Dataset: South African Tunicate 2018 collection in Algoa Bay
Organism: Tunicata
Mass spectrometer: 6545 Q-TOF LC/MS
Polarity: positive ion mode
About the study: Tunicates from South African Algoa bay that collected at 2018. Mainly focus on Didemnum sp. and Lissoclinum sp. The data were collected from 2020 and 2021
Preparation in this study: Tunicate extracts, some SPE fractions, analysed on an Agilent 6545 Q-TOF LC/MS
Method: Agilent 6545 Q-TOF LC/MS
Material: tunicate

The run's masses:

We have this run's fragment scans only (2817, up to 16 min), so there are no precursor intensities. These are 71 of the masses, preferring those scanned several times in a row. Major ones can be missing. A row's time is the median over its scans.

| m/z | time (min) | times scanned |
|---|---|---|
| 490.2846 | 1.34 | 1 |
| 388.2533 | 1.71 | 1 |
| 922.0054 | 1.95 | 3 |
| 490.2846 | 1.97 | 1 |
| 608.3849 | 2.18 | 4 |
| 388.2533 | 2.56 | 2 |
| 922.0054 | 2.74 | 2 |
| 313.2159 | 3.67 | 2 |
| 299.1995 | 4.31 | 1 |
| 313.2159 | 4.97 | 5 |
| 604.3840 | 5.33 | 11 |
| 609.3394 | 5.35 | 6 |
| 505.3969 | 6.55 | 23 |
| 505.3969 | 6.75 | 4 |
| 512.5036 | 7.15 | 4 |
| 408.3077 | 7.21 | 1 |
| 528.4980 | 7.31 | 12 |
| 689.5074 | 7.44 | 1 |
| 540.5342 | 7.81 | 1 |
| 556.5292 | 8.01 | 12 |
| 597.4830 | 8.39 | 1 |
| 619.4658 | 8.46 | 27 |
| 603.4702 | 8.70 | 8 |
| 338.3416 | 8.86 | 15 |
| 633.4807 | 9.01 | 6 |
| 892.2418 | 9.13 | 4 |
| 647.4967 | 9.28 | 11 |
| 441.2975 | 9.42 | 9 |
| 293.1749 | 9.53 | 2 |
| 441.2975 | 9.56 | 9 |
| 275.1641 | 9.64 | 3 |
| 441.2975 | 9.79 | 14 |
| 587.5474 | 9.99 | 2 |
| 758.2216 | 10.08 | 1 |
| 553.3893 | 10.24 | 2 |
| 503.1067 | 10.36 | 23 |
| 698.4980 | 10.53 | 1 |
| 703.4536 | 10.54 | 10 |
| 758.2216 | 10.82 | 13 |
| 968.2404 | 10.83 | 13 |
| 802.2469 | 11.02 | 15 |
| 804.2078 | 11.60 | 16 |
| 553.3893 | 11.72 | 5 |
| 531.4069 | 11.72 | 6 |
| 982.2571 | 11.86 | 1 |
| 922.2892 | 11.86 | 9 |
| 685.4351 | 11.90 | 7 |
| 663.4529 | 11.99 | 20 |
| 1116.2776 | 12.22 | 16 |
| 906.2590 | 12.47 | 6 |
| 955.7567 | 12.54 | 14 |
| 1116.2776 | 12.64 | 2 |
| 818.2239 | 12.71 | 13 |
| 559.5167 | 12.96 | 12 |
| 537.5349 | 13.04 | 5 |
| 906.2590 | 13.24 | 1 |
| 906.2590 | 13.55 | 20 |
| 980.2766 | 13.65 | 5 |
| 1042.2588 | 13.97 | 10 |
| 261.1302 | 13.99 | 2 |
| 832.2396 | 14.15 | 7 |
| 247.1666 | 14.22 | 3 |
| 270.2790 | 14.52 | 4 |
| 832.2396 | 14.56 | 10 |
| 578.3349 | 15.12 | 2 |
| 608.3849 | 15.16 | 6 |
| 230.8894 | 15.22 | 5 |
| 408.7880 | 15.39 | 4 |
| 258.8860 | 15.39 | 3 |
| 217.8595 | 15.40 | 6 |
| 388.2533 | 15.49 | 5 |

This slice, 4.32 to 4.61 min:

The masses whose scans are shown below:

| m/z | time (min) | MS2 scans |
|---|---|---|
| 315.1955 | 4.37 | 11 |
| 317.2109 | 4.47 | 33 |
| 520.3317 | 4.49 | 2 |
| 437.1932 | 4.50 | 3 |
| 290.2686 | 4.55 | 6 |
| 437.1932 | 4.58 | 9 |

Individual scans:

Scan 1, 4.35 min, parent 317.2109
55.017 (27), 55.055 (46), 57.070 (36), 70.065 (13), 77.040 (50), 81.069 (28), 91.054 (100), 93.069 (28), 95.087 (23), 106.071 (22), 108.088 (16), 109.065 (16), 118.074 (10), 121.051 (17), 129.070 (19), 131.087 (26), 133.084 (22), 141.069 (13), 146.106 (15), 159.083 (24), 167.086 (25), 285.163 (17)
Low-mass fragments fit 129.070 C10H9+, 109.065 C7H9O+, 93.069 C7H9+, 91.054 C7H7+, 81.069 C6H9+, 70.065 C4H8N+, 57.070 C4H9+, 55.055 C4H7+, 55.017 C3H3O+. Commonly read as 91.054 (benzyl or tropylium), though other structures fit.

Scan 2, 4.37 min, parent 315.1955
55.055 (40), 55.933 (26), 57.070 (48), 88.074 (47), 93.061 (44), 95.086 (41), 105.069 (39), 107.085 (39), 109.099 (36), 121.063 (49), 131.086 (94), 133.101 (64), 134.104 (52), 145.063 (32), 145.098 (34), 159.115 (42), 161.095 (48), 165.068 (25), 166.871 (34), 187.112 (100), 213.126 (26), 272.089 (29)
The ion is C20H27O3+.

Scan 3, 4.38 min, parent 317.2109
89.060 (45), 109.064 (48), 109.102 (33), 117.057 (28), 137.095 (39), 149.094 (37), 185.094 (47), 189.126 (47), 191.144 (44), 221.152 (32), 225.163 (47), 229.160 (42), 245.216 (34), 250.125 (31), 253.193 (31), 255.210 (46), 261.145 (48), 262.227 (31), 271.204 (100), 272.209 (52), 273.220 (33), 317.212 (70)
The ion is C20H29O3+.

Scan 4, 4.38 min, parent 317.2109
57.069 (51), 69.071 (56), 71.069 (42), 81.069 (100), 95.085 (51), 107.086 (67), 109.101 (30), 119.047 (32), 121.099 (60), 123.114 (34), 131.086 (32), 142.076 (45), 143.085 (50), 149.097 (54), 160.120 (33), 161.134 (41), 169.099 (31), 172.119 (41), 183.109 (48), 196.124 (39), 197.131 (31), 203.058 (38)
Likely formula C20H28O3 ([M+H]+, ion C20H29O3+).

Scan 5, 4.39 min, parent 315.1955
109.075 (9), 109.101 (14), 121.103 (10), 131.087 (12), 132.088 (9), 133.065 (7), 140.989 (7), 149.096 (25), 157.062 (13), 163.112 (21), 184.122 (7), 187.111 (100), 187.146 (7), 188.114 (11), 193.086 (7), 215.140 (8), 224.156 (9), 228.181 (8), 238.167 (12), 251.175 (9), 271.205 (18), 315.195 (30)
Tentatively CC(C)c1ccc2c(c1)C(=O)CC1C(C)(C(=O)O)CCCC21C or a related isomer (C20H26O3, [M+H]+).
Peak assignments: 315.195: C20H27O3+ (precursor) | 271.205: C19H27O+ (CO2 lost) | 193.086: C11H13O3+ | 187.111: C13H15O+ | 163.112: C11H15O+ | 149.096: C10H13O+ | 133.065: C9H9O+ | 109.101: C8H13+
Ranked candidates for C20H26O3 [M+H]+: CC(C)c1ccc2c(c1)C(=O)CC1C(C)(C(=O)O)CCCC21C 0.40 | CCc1c(C)ccc2c1C(=O)CC1C(C)(C(=O)O)CCCC21C 0.04 | none of these 0.56

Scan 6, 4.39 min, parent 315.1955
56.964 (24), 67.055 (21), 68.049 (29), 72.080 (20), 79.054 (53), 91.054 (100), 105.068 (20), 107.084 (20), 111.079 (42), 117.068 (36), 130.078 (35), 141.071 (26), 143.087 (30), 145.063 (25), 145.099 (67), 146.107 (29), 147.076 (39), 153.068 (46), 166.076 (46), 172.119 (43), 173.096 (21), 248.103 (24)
The ion is C20H27O3+. Some main peaks are unassigned, so the spectrum may be mixed.

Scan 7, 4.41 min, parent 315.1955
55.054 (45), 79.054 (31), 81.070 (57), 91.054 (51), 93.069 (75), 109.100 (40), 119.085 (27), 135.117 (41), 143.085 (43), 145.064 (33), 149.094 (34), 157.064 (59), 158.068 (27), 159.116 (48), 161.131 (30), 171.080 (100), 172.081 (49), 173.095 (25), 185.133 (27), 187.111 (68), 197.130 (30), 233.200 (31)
The ion is C20H27O3+.

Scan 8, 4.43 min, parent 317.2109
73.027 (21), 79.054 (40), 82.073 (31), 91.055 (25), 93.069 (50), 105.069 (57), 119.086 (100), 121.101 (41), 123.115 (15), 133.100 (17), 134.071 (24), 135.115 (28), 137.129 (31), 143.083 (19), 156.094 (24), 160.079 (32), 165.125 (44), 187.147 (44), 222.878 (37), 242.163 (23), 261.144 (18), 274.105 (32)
The ion is C20H29O3+.

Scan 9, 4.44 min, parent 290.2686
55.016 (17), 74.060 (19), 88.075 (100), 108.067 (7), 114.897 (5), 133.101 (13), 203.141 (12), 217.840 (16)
Likely formula C16H35NO3 ([M+H]+, ion C16H36NO3+).
Peak assignments: 133.101: C10H13+ | 88.075: C4H10NO+ | 74.060: C3H8NO+
Ranked candidates: 16-hydroxypalmitic acid, O=C(O)CCCCCCCCCCCCCCCO as [M+NH4]+ 0.13 | 1-decoxy-3-[2-hydroxyethyl(methyl)amino]propan-2-ol, CCCCCCCCCCOCC(O)CN(C)CCO as [M+H]+ 0.04 | none of these 0.83

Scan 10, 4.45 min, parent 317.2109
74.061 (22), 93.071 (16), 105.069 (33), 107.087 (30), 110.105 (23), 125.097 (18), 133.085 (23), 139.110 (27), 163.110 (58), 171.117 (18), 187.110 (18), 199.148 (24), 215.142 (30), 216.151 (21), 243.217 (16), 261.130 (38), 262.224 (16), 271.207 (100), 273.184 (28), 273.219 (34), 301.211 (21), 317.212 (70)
Likely formula C20H28O3 ([M+H]+, ion C20H29O3+).

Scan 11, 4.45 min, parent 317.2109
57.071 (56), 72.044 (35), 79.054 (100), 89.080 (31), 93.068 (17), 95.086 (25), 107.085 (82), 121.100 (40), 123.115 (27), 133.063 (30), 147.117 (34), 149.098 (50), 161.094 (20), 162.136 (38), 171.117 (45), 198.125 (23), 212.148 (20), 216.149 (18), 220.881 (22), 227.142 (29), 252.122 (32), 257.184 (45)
Tentatively Cinerin i, CC=CCC1=C(C)C(OC(=O)C2C(C=C(C)C)C2(C)C)CC1=O (C20H28O3, [M+H]+).

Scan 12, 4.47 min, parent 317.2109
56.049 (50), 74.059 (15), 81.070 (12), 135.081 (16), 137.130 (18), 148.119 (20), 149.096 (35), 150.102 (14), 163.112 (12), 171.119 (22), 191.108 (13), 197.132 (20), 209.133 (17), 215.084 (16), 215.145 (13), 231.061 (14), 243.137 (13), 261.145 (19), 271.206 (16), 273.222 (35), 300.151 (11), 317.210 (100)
Likely formula C20H28O3 ([M+H]+, ion C20H29O3+).

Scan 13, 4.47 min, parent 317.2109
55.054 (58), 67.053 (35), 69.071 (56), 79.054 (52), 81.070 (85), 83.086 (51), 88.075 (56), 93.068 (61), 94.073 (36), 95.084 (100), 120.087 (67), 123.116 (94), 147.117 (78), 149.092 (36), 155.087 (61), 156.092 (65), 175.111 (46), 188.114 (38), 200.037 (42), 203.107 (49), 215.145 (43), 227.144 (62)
The ion is C20H29O3+.

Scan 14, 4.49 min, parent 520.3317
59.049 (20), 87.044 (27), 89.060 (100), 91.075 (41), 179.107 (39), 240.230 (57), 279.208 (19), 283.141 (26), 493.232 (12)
Best ion formula, uncertain: C22H50NO12+.
Peak assignments: 283.141: C14H21NO5+• | 179.107: C11H15O2+ | 91.075: C4H11O2+ | 89.060: C4H9O2+ | 87.044: C4H7O2+ | 59.049: C3H7O+

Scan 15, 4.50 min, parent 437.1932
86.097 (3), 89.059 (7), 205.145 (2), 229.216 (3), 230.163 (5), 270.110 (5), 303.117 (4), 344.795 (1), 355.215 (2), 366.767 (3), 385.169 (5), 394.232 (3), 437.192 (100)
Candidate ion formulas, none certain: C22H33N2O3S2+ 0.10. Low-mass fragments fit 89.059 C4H9O2+, 86.097 C5H12N+. Commonly read as 89.059 (polyethylene glycol unit), 86.097 (leucine or isoleucine immonium), though other structures fit.

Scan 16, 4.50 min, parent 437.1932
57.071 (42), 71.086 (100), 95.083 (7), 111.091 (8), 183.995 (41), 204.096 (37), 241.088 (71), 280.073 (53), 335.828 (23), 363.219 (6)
Best ion formula, uncertain: C24H30NaO6+. This scan alone may not settle the call.

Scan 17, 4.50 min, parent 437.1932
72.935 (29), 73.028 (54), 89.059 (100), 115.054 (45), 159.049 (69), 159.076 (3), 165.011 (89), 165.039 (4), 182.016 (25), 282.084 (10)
Best ion formula, uncertain: C24H30NaO6+. This scan alone may not settle the call. Some main peaks are unassigned, so the spectrum may be mixed.

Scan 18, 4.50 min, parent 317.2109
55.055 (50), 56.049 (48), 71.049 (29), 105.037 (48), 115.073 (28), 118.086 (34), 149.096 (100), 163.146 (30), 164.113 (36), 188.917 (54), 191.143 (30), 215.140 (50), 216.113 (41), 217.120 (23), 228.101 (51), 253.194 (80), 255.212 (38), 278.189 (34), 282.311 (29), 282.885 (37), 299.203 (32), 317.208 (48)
Likely formula C20H28O3 ([M+H]+, ion C20H29O3+). Some main peaks are unassigned, so the spectrum may be mixed.

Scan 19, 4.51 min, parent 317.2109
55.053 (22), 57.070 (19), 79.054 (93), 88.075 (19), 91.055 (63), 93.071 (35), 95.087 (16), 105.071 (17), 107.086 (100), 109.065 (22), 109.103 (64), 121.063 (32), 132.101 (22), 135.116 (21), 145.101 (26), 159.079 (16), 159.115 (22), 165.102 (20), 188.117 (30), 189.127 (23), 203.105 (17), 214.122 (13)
The ion is C20H29O3+.

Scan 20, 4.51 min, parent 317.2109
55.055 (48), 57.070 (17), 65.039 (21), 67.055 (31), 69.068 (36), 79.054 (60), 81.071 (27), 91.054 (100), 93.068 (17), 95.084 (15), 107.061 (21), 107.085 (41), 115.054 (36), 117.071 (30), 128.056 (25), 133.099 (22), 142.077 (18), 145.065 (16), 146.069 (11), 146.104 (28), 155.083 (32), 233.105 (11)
Likely formula C20H28O3 ([M+H]+, ion C20H29O3+). This scan alone may not settle the call.
Peak assignments: 145.065: C10H9O+ | 142.077: C11H10+• | 115.054: C9H7+ | 107.085: C8H11+ | 91.054: C7H7+ | 79.054: C6H7+ | 67.055: C5H7+ | 65.039: C5H5+ | 57.070: C4H9+
Ranked candidates for C20H28O3 [M+H]+: Momilactone C, C=CC1(C)CCC2C(=CC3OC(=O)C4(C)CC(O)CC2(C)C34)C1 0.18 | 3beta-hydroxy-9beta-pimara-7,15-dien-19,6beta-olide, C=CC1(C)CCC2C(=CC3OC(=O)C4(C)C(O)CCC2(C)C34)C1 0.05 | none of these 0.77

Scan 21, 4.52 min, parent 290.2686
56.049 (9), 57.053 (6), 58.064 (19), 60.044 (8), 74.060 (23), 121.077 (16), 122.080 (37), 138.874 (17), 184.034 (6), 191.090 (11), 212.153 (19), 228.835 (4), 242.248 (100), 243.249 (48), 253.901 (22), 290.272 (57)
Low-mass fragments fit 122.080 C4H12NO3+, 74.060 C3H8NO+, 60.044 C2H6NO+, 56.049 C3H6N+.

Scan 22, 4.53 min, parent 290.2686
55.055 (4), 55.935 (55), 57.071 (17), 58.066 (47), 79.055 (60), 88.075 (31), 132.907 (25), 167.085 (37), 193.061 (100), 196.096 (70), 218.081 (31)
Best ion formula, uncertain: C16H36NO3+. Some main peaks are unassigned, so the spectrum may be mixed.

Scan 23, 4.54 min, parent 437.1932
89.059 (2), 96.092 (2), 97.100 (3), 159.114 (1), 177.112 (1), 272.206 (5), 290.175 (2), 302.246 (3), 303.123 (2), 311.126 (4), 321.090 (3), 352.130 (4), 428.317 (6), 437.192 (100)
Best ion formula, uncertain: C24H30NaO6+. This scan alone may not settle the call.

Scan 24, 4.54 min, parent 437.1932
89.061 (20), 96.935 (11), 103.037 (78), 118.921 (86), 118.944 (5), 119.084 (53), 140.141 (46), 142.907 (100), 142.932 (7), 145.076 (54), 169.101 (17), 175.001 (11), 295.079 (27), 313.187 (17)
Best ion formula, uncertain: C24H30NaO6+. This scan alone may not settle the call. Some main peaks are unassigned, so the spectrum may be mixed.

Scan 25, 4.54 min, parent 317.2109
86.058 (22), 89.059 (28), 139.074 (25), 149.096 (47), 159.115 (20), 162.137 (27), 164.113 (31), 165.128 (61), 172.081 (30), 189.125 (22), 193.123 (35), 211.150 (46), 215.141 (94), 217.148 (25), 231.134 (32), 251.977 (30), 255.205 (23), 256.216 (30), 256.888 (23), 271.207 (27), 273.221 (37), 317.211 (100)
The ion is C20H29O3+. Some main peaks are unassigned, so the spectrum may be mixed.

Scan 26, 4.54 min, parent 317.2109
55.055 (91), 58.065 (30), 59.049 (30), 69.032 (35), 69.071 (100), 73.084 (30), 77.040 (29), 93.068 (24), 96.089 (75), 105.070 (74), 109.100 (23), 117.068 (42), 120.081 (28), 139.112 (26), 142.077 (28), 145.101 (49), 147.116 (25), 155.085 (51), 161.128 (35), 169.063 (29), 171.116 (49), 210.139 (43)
Low-mass fragments fit 171.116 C13H15+, 155.085 C12H11+, 147.116 C11H15+, 145.101 C11H13+, 109.100 C8H13+, 105.070 C8H9+, 69.071 C5H9+, 59.049 C3H7O+, 58.065 C3H8N+, 55.055 C4H7+.

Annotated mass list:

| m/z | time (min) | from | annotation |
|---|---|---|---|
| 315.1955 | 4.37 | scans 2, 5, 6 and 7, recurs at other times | tentatively CC(C)c1ccc2c(c1)C(=O)CC1C(C)(C(=O)O)CCCC21C or an isomer, C20H26O3 [M+H]+ (perhaps background, or a peak's tail) |
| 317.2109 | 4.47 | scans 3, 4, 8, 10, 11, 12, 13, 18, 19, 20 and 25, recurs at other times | tentatively Cinerin i, C20H28O3 [M+H]+ (perhaps background, or a peak's tail) |
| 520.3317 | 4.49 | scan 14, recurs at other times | tentatively C22H50NO12+ (perhaps background, or a peak's tail) |
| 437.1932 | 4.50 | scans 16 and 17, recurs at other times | tentatively C24H30NaO6+ (perhaps background, or a peak's tail) |
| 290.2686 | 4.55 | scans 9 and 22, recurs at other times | probably C16H35NO3 [M+H]+ (perhaps background, or a peak's tail) |
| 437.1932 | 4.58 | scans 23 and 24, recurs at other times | tentatively C24H30NaO6+ (perhaps background, or a peak's tail) |